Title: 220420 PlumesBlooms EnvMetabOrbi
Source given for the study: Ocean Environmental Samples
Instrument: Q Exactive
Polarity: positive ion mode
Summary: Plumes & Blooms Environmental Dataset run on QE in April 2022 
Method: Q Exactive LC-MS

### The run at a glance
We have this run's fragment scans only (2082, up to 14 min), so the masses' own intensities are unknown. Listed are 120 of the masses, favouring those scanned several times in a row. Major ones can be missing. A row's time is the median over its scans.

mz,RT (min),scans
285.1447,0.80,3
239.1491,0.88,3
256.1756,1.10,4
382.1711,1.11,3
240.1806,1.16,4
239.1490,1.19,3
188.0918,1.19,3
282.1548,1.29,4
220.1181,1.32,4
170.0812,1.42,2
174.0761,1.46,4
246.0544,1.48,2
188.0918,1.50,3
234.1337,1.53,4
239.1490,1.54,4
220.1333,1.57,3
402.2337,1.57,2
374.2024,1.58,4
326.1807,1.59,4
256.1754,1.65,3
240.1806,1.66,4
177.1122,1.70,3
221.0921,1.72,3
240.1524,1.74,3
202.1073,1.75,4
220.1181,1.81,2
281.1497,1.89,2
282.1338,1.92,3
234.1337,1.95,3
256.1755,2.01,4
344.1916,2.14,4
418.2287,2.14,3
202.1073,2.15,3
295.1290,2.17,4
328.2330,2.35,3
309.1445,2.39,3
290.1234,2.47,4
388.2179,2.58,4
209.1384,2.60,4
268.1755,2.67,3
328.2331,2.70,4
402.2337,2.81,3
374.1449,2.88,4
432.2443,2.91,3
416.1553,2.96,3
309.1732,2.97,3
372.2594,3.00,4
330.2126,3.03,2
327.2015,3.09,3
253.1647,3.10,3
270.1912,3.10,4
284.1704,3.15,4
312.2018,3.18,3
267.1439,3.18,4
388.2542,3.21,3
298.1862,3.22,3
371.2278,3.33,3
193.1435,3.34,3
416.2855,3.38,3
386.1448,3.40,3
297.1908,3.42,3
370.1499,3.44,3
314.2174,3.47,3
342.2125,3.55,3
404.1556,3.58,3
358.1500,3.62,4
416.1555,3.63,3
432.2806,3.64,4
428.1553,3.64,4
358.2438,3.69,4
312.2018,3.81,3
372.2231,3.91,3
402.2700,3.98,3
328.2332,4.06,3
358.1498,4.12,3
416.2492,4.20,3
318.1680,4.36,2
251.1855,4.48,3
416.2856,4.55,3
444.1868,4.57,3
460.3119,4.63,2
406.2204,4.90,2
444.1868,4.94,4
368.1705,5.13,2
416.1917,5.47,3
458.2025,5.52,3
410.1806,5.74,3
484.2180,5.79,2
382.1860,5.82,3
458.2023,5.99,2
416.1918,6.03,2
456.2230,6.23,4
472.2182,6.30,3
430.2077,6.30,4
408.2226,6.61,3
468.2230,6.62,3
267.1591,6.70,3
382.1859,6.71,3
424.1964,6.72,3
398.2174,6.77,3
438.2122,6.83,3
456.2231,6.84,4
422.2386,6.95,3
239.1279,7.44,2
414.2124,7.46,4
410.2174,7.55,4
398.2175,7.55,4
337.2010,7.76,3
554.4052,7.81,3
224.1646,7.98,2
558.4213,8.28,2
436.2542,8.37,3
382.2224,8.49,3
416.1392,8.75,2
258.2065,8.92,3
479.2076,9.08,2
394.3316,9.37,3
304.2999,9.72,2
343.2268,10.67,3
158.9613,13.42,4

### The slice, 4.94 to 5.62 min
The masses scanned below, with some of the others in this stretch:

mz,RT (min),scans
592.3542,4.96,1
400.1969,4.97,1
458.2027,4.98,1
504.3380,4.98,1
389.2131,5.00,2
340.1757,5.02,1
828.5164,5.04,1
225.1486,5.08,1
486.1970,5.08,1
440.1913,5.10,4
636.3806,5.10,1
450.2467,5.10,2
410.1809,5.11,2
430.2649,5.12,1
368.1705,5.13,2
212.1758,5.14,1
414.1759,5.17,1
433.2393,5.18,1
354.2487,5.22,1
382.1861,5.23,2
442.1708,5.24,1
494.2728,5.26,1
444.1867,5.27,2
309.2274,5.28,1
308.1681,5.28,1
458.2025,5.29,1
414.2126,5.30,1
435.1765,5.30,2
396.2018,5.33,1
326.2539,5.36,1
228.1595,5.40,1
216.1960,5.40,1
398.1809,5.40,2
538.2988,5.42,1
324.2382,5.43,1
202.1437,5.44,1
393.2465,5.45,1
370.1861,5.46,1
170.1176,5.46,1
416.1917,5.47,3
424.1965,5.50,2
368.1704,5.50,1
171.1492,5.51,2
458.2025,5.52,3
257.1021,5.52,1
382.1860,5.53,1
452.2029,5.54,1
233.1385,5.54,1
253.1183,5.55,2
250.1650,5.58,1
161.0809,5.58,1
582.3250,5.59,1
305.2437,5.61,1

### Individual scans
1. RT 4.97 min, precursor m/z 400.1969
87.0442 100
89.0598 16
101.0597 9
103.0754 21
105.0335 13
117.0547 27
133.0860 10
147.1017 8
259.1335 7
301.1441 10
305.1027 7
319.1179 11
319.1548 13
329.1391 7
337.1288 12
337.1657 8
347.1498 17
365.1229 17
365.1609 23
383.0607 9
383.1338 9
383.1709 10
Likely formula C19H26O8 ([M+NH4]+, ion C19H30NO8+). Estimated probability 0.95.
Assigned peaks: 87.0442 C4H7O2+; 89.0598 C4H9O2+; 101.0597 C5H9O2+; 103.0754 C5H11O2+; 105.0335 C7H5O+; 117.0547 C5H9O3+; 133.0860 C6H13O3+; 147.1017 C7H15O3+; 259.1335 C16H19O3+; 301.1441 C18H21O4+; 305.1027 C16H17O6+; 319.1179 C17H19O6+; 319.1548 C18H23O5+; 329.1391 C19H21O5+; 337.1288 C17H21O7+; 337.1657 C18H25O6+ (CH5NO2 lost); 347.1498 C19H23O6+ (2 H2O + NH3 lost); 383.1709 C19H27O8+ (NH3 lost)

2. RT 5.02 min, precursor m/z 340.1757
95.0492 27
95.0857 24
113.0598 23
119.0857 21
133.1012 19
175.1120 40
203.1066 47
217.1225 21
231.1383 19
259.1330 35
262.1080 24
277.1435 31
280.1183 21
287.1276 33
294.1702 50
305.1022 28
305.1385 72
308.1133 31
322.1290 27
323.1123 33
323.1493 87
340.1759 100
Ion formula C17H26NO6+; adduct and structure open. Estimated probability 1.00.
Assigned peaks: 95.0492 C6H7O+; 95.0857 C7H11+; 113.0598 C6H9O2+; 119.0857 C9H11+; 133.1012 C10H13+; 175.1120 C12H15O+; 203.1066 C13H15O2+; 217.1225 C14H17O2+; 231.1383 C15H19O2+; 259.1330 C16H19O3+; 262.1080 C14H16NO4+; 277.1435 C16H21O4+ (CH5NO2 lost); 280.1183 C14H18NO5+ (C3H8O lost); 287.1276 C17H19O4+ (2 H2O + NH3 lost); 294.1702 C16H24NO4+ (CH2O2 lost); 305.1385 C17H21O5+ (H2O + NH3 lost); 323.1493 C17H23O6+ (NH3 lost); 340.1759 precursor

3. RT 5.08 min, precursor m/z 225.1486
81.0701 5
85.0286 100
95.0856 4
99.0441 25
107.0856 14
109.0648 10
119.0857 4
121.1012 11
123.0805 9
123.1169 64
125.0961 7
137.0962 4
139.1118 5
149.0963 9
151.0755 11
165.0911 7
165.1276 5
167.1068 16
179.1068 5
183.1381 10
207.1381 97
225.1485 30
Ion formula C13H21O3+; adduct and structure open. Estimated probability 1.00.
Assigned peaks: 81.0701 C6H9+; 85.0286 C4H5O2+; 95.0856 C7H11+; 99.0441 C5H7O2+; 107.0856 C8H11+; 109.0648 C7H9O+; 121.1012 C9H13+; 123.0805 C8H11O+; 123.1169 C9H15+; 125.0961 C8H13O+; 137.0962 C9H13O+ (C4H8O2 lost); 139.1118 C9H15O+ (C4H6O2 lost); 149.0963 C10H13O+ (C3H8O2 lost); 151.0755 C9H11O2+ (C4H10O lost); 165.0911 C10H13O2+ (C3H8O lost); 165.1276 C11H17O+ (C2H4O2 lost); 167.1068 C10H15O2+ (C3H6O lost); 179.1068 C11H15O2+ (C2H6O lost); 183.1381 C11H19O2+ (C2H2O lost); 207.1381 C13H19O2+ (H2O lost); 225.1485 precursor

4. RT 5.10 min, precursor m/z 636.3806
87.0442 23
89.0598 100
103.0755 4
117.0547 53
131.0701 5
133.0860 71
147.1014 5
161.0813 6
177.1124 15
Likely formula C27H54O15 ([M+NH4]+, ion C27H58NO15+). Estimated probability 0.96.
Chance of each structure for C27H54O15 [M+NH4]+: 13% O=C(O)CCOCCOCCOCCOCCOCCOCCOCCOCCOCCOCCOCCOCCO; 13% COC(=O)COCCOCCOCCOCCOCCOCCOCCOCCOCCOCCOCCOCCO; 74% none of these
Assigned peaks: 87.0442 C4H7O2+; 89.0598 C4H9O2+; 103.0755 C5H11O2+; 117.0547 C5H9O3+; 131.0701 C6H11O3+; 133.0860 C6H13O3+; 147.1014 C7H15O3+; 161.0813 C7H13O4+; 177.1124 C8H17O4+

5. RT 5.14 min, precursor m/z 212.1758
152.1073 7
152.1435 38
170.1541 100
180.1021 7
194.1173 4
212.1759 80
Likely formula C11H21N3O ([M+H]+, ion C11H22N3O+). Estimated probability 0.81.
Assigned peaks: 152.1073 C9H14NO+ (C2H8N2 lost); 152.1435 C10H18N+ (CH4N2O lost); 170.1541 C10H20NO+ (CH2N2 lost); 212.1759 precursor

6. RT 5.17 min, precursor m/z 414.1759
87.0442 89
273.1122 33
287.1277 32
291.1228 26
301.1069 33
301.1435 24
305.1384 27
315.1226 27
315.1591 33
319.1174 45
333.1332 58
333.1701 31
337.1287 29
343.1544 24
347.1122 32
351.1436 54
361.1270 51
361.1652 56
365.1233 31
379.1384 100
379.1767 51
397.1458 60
Likely formula C19H24O9 ([M+NH4]+, ion C19H28NO9+). Estimated probability 0.93.
Assigned peaks: 87.0442 C4H7O2+; 273.1122 C16H17O4+; 287.1277 C17H19O4+; 291.1228 C16H19O5+; 301.1069 C17H17O5+; 301.1435 C18H21O4+; 305.1384 C17H21O5+; 315.1226 C18H19O5+; 319.1174 C17H19O6+; 333.1332 C18H21O6+; 337.1287 C17H21O7+ (C2H7NO2 lost); 347.1122 C18H19O7+; 351.1436 C18H23O7+ (CH5NO2 lost); 365.1233 C18H21O8+; 379.1384 C19H23O8+ (H2O + NH3 lost)

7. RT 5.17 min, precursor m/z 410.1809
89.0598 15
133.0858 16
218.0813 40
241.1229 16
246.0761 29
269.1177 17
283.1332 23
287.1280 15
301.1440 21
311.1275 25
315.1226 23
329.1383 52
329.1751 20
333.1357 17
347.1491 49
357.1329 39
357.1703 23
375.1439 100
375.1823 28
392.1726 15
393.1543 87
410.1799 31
Ion formula C20H28NO8+; adduct and structure open. Estimated probability 1.00.
Assigned peaks: 89.0598 C4H9O2+; 133.0858 C6H13O3+; 218.0813 C12H12NO3+; 241.1229 C16H17O2+; 246.0761 C13H12NO4+; 269.1177 C17H17O3+; 283.1332 C18H19O3+; 287.1280 C17H19O4+; 301.1440 C18H21O4+; 311.1275 C19H19O4+; 315.1226 C18H19O5+; 329.1383 C19H21O5+; 347.1491 C19H23O6+ (CH5NO2 lost); 357.1329 C20H21O6+ (2 H2O + NH3 lost); 375.1439 C20H23O7+ (H2O + NH3 lost); 393.1543 C20H25O8+ (NH3 lost); 410.1799 precursor

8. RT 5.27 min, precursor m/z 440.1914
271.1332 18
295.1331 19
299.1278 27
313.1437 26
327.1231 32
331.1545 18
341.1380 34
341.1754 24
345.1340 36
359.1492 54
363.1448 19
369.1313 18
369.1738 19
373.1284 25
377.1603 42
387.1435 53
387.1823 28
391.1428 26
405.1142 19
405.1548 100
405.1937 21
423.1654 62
Likely formula C21H26O9 ([M+NH4]+, ion C21H30NO9+). Estimated probability 0.96.
Assigned peaks: 271.1332 C17H19O3+; 295.1331 C19H19O3+; 299.1278 C18H19O4+; 313.1437 C19H21O4+; 327.1231 C19H19O5+; 331.1545 C19H23O5+; 341.1380 C20H21O5+; 345.1340 C19H21O6+; 359.1492 C20H23O6+; 363.1448 C19H23O7+ (C2H7NO2 lost); 373.1284 C20H21O7+; 377.1603 C20H25O7+ (CH5NO2 lost); 387.1435 C21H23O7+ (2 H2O + NH3 lost); 405.1548 C21H25O8+ (H2O + NH3 lost); 423.1654 C21H27O9+ (NH3 lost)

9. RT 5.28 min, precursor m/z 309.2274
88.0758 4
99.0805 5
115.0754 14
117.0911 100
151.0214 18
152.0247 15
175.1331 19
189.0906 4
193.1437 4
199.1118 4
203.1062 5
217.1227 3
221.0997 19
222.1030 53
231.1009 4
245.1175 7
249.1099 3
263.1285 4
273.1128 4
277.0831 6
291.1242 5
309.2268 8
Likely formula C15H32O6 ([M+H]+, ion C15H33O6+). Estimated probability 0.98.
Assigned peaks: 99.0805 C6H11O+; 115.0754 C6H11O2+; 117.0911 C6H13O2+; 175.1331 C9H19O3+; 309.2268 precursor

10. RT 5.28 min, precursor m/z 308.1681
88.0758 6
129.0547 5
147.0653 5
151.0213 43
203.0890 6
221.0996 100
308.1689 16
Ion formula C17H26NO2S+; adduct and structure open. Estimated probability 0.97.
Assigned peaks: 88.0758 C4H10NO+; 151.0213 C8H7OS+; 203.0890 C13H15S+; 221.0996 C13H17OS+ (C4H9NO lost); 308.1689 precursor

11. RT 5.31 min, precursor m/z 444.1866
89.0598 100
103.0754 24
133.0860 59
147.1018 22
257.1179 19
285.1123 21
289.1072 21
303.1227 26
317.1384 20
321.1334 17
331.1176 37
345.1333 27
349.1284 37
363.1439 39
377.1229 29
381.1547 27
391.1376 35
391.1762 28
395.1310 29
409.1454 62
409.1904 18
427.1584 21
Likely formula C20H26O10 ([M+NH4]+, ion C20H30NO10+). Estimated probability 0.95.
Assigned peaks: 89.0598 C4H9O2+; 103.0754 C5H11O2+; 133.0860 C6H13O3+; 147.1018 C7H15O3+; 285.1123 C17H17O4+; 303.1227 C17H19O5+; 317.1384 C18H21O5+; 321.1334 C17H21O6+; 331.1176 C18H19O6+; 345.1333 C19H21O6+; 349.1284 C18H21O7+; 363.1439 C19H23O7+; 377.1229 C19H21O8+; 381.1547 C19H25O8+ (CH5NO2 lost)

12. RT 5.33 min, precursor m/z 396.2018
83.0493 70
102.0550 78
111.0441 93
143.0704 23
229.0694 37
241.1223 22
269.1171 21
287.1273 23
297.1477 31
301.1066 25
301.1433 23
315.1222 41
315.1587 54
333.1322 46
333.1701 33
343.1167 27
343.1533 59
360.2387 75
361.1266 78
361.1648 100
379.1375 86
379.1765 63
Ion formula C20H30NO7+; adduct and structure open. Estimated probability 0.99.
Assigned peaks: 83.0493 C5H7O+; 111.0441 C6H7O2+; 143.0704 C7H11O3+; 269.1171 C17H17O3+; 287.1273 C17H19O4+; 301.1066 C17H17O5+; 301.1433 C18H21O4+; 315.1222 C18H19O5+; 315.1587 C19H23O4+; 333.1701 C19H25O5+ (CH5NO2 lost); 343.1533 C20H23O5+ (2 H2O + NH3 lost); 361.1648 C20H25O6+ (H2O + NH3 lost); 379.1765 C20H27O7+ (NH3 lost)

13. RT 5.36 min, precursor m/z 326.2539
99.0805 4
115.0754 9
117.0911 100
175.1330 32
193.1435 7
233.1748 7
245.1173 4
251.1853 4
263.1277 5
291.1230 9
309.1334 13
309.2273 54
Elutes with scan 9, and the two masses fit one molecule, C15H32O6, as [M+H]+ there and [M+NH4]+ here. That would make the ion C15H36NO6+.
Assigned peaks: 115.0754 C6H11O2+; 117.0911 C6H13O2+; 175.1330 C9H19O3+; 193.1435 C9H21O4+; 233.1748 C12H25O4+; 309.2273 C15H33O6+ (NH3 lost)

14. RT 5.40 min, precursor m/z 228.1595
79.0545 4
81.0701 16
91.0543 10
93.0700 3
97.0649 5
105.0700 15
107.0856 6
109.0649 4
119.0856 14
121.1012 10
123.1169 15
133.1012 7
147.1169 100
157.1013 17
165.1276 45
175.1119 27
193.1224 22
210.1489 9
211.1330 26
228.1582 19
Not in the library, but it fragments like a known compound (NC(CCCCCC(=O)O)CCCCC(=O)O) offset by -18.0106 = -H2O. That gives C12H22NO3+. Probably water lost: an anhydro form, or an in-source dehydration ion of the same compound; the site is not known. The scaffold is a hypothesis.
Assigned peaks: 79.0545 C6H7+; 81.0701 C6H9+; 91.0543 C7H7+; 93.0700 C7H9+; 97.0649 C6H9O+; 105.0700 C8H9+; 107.0856 C8H11+; 109.0649 C7H9O+; 119.0856 C9H11+; 121.1012 C9H13+; 123.1169 C9H15+; 133.1012 C10H13+; 147.1169 C11H15+; 157.1013 C12H13+; 165.1276 C11H17O+ (CH5NO2 lost); 175.1119 C12H15O+ (2 H2O + NH3 lost); 193.1224 C12H17O2+ (H2O + NH3 lost); 211.1330 C12H19O3+ (NH3 lost); 228.1582 precursor

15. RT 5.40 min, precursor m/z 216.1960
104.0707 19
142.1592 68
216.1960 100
Likely formula C12H25NO2 ([M+H]+, ion C12H26NO2+). Estimated probability 0.99. Likely class: Carboxylic acids and derivatives.
Assigned peaks: 104.0707 C4H10NO2+; 142.1592 C9H20N+ (C3H6O2 lost); 216.1960 precursor

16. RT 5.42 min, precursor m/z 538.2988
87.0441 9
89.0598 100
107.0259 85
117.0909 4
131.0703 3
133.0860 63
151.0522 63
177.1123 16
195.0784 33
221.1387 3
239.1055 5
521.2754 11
Likely formula C22H45ClO11 ([M+NH4]+, ion C22H49ClNO11+). Estimated probability 0.96. Likely class: Organooxygen compounds.
Chance of each structure for C22H45ClO11 [M+NH4]+: 46% OCCOCCOCCOCCOCCOCCOCCOCCOCCOCCOCCCl; 54% none of these
Assigned peaks: 87.0441 C4H7O2+; 89.0598 C4H9O2+; 107.0259 C4H8ClO+; 133.0860 C6H13O3+; 151.0522 C6H12ClO2+; 177.1123 C8H17O4+; 195.0784 C8H16ClO3+; 239.1055 C10H20ClO4+

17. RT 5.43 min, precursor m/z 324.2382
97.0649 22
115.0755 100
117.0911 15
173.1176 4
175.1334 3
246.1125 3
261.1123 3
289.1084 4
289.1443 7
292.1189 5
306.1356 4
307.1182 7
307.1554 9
Best ion formula, uncertain: C15H34NO6+. This spectrum alone may not be enough to confirm it. Estimated probability 0.78.
Assigned peaks: 97.0649 C6H9O+; 115.0755 C6H11O2+; 117.0911 C6H13O2+; 173.1176 C9H17O3+

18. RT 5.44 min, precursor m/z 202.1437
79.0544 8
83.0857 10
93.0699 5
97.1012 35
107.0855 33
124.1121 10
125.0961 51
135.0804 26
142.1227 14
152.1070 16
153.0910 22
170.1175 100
Ion formula C10H20NO3+; adduct and structure open. Estimated probability 1.00. Likely class: Fatty Acyls.
Assigned peaks: 79.0544 C6H7+; 83.0857 C6H11+; 93.0699 C7H9+; 97.1012 C7H13+; 107.0855 C8H11+; 124.1121 C8H14N+ (C2H6O3 lost); 125.0961 C8H13O+ (C2H7NO2 lost); 135.0804 C9H11O+; 142.1227 C8H16NO+ (C2H4O2 lost); 152.1070 C9H14NO+; 153.0910 C9H13O2+; 170.1175 C9H16NO2+ (CH4O lost)

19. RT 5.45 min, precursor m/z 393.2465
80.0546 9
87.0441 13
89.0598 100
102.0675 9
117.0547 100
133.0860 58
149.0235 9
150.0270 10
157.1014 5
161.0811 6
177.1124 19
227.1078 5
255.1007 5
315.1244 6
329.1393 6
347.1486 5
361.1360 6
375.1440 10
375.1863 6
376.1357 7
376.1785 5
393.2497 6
Small ions: 161.0811 C7H13O4+, 157.1014 C12H13+, 133.0860 C6H13O3+, 117.0547 C5H9O3+, 89.0598 C4H9O2+, 87.0441 C4H7O2+.

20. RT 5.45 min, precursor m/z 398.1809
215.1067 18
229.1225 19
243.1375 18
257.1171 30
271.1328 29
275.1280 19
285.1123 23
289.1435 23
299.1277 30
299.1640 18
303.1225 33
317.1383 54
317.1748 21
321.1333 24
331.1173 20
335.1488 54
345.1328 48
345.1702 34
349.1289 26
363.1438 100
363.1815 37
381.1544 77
Likely formula C19H24O8 ([M+NH4]+, ion C19H28NO8+). Estimated probability 0.99.
Assigned peaks: 215.1067 C14H15O2+; 229.1225 C15H17O2+; 243.1375 C16H19O2+; 257.1171 C16H17O3+; 271.1328 C17H19O3+; 275.1280 C16H19O4+; 285.1123 C17H17O4+; 289.1435 C17H21O4+; 299.1277 C18H19O4+; 303.1225 C17H19O5+; 317.1383 C18H21O5+; 321.1333 C17H21O6+ (C2H7NO2 lost); 331.1173 C18H19O6+; 335.1488 C18H23O6+ (CH5NO2 lost); 345.1328 C19H21O6+ (2 H2O + NH3 lost); 349.1289 C18H21O7+; 363.1438 C19H23O7+ (H2O + NH3 lost); 381.1544 C19H25O8+ (NH3 lost)

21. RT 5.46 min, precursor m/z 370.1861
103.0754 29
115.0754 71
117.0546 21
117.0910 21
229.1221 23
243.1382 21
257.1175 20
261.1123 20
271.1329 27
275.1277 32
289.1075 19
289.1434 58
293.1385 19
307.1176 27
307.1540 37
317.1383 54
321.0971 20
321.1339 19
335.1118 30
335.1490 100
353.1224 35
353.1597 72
Likely formula C18H24O7 ([M+NH4]+, ion C18H28NO7+). Estimated probability 0.96.
Assigned peaks: 103.0754 C5H11O2+; 115.0754 C6H11O2+; 117.0546 C5H9O3+; 117.0910 C6H13O2+; 229.1221 C15H17O2+; 243.1382 C16H19O2+; 257.1175 C16H17O3+; 261.1123 C15H17O4+; 271.1329 C17H19O3+; 275.1277 C16H19O4+; 289.1075 C16H17O5+; 289.1434 C17H21O4+; 293.1385 C16H21O5+ (C2H7NO2 lost); 307.1176 C16H19O6+; 307.1540 C17H23O5+ (CH5NO2 lost); 317.1383 C18H21O5+ (2 H2O + NH3 lost); 321.1339 C17H21O6+; 335.1490 C18H23O6+ (H2O + NH3 lost); 353.1597 C18H25O7+ (NH3 lost)

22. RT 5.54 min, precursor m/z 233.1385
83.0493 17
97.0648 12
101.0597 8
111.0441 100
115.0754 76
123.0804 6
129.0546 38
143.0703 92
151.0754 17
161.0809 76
Likely formula C11H20O5 ([M+H]+, ion C11H21O5+). Estimated probability 0.99. Likely class: Hydroxy acids and derivatives.
Chance of each structure for C11H20O5 [M+H]+: 15% 6-O-(4-hydroxybutyl) 1-O-methyl hexanedioate, COC(=O)CCCCC(=O)OCCCCO; 9% 7-(4-hydroxybutoxy)-7-oxoheptanoic acid, O=C(O)CCCCCC(=O)OCCCCO; 4% 7-(3-hydroxybutoxy)-7-oxoheptanoic acid, CC(O)CCOC(=O)CCCCCC(=O)O; 72% none of these
Assigned peaks: 83.0493 C5H7O+; 97.0648 C6H9O+; 101.0597 C5H9O2+; 111.0441 C6H7O2+; 115.0754 C6H11O2+; 123.0804 C8H11O+; 129.0546 C6H9O3+; 143.0703 C7H11O3+ (C4H10O2 lost); 151.0754 C9H11O2+; 161.0809 C7H13O4+ (C4H8O lost)

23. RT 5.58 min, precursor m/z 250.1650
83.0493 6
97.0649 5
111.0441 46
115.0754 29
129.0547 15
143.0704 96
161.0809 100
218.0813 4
Elutes with scan 22, and together they fit one molecule, C11H20O5, as [M+H]+ there and [M+NH4]+ here. So this ion is probably C11H24NO5+.
Chance of each structure for C11H20O5 [M+NH4]+: 11% 7-(4-hydroxybutoxy)-7-oxoheptanoic acid, O=C(O)CCCCCC(=O)OCCCCO; 8% 6-O-(4-hydroxybutyl) 1-O-methyl hexanedioate, COC(=O)CCCCC(=O)OCCCCO; 81% none of these
Assigned peaks: 83.0493 C5H7O+; 97.0649 C6H9O+; 111.0441 C6H7O2+; 115.0754 C6H11O2+; 129.0547 C6H9O3+; 161.0809 C7H13O4+ (C4H11NO lost)

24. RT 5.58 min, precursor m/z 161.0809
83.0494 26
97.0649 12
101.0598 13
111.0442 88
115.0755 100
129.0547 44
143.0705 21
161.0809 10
Ion formula C7H13O4+; adduct and structure open. Estimated probability 1.00.
Assigned peaks: 83.0494 C5H7O+ (C2H6O3 lost); 97.0649 C6H9O+ (CH2O2 + H2O lost); 101.0598 C5H9O2+ (C2H4O2 lost); 111.0442 C6H7O2+; 115.0755 C6H11O2+ (CH2O2 lost); 129.0547 C6H9O3+ (CH4O lost); 143.0705 C7H11O3+ (H2O lost); 161.0809 precursor

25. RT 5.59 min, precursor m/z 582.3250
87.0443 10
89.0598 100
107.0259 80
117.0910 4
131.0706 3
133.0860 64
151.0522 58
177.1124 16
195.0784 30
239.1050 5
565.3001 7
Likely formula C24H49ClO12 ([M+NH4]+, ion C24H53ClNO12+). Estimated probability 0.95. Likely class: Organooxygen compounds.
Chance of each structure for C24H49ClO12 [M+NH4]+: 47% OCCOCCOCCOCCOCCOCCOCCOCCOCCOCCOCCOCCCl; 53% none of these
Assigned peaks: 87.0443 C4H7O2+; 89.0598 C4H9O2+; 107.0259 C4H8ClO+; 117.0910 C6H13O2+; 133.0860 C6H13O3+; 151.0522 C6H12ClO2+; 177.1124 C8H17O4+; 195.0784 C8H16ClO3+; 239.1050 C10H20ClO4+; 565.3001 C24H50ClO12+ (NH3 lost)

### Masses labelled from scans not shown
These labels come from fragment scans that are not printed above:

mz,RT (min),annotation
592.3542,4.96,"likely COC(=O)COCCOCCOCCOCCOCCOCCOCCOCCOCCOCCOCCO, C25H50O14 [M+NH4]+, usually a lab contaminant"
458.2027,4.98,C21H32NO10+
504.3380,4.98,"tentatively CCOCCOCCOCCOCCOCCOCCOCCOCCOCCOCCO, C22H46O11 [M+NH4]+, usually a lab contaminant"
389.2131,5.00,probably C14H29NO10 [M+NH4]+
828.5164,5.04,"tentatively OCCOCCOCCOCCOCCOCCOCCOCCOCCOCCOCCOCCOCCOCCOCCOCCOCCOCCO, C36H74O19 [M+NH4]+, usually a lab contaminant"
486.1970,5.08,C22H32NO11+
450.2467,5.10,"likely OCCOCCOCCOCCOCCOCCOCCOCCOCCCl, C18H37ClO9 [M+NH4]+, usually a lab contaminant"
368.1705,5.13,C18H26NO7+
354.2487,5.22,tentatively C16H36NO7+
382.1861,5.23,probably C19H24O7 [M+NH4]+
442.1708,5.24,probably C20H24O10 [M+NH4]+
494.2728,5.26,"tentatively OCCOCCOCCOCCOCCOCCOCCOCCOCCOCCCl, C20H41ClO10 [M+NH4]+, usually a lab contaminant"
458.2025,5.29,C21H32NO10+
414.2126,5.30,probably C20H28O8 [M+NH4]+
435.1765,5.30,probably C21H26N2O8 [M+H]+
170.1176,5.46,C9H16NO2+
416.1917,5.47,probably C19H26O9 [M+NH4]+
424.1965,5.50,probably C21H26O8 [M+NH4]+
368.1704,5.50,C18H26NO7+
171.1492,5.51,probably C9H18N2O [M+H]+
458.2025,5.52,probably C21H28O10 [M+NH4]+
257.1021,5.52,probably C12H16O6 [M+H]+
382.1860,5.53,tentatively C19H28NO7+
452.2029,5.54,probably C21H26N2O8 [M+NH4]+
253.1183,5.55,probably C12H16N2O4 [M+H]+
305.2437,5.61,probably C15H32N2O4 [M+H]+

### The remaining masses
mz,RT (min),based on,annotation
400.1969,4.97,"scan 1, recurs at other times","probably C19H26O8 [M+NH4]+ (perhaps background, or a peak's tail)"
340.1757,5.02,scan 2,C17H26NO6+
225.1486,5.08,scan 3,C13H21O3+
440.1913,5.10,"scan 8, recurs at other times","probably C21H26O9 [M+NH4]+ (perhaps background, or a peak's tail)"
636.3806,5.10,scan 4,"probably C27H54O15 [M+NH4]+, in a PEG-type series, so probably a contaminant"
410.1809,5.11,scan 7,C20H28NO8+
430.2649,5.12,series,"likely a PEG-type polymer or detergent, one of a series 44.026 Da apart in neutral mass"
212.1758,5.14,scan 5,probably C11H21N3O [M+H]+
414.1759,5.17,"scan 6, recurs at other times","probably C19H24O9 [M+NH4]+ (perhaps background, or a peak's tail)"
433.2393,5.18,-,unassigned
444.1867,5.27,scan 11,probably C20H26O10 [M+NH4]+
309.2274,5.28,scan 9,probably C15H32O6 [M+H]+
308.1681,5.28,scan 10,C17H26NO2S+
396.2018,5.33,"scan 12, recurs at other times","C20H30NO7+ (perhaps background, or a peak's tail)"
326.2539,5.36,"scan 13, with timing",probably [M+NH4]+ of the molecule that gives 309.2274 (C15H32O6)
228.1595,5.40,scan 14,C12H22NO3+
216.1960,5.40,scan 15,probably C12H25NO2 [M+H]+
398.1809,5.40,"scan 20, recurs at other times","probably C19H24O8 [M+NH4]+ (perhaps background, or a peak's tail)"
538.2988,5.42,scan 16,"probably C22H45ClO11 [M+NH4]+, in a PEG-type series, so probably a contaminant"
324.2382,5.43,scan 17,tentatively C15H34NO6+
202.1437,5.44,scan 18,C10H20NO3+
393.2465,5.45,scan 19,unassigned
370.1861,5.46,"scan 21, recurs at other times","probably C18H24O7 [M+NH4]+ (perhaps background, or a peak's tail)"
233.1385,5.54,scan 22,probably C11H20O5 [M+H]+
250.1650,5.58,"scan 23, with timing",probably [M+NH4]+ of the molecule that gives 233.1385 (C11H20O5)
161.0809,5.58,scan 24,C7H13O4+
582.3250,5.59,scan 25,"probably C24H49ClO12 [M+NH4]+, in a PEG-type series, so probably a contaminant"

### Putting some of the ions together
- At 5.28 min, 2 masses probably come from one molecule, C15H32O6: 309.2274 [M+H]+ and 326.2539 [M+NH4]+.
- At 5.54 min, 2 masses probably come from one molecule, C11H20O5: 233.1385 [M+H]+ and 250.1650 [M+NH4]+.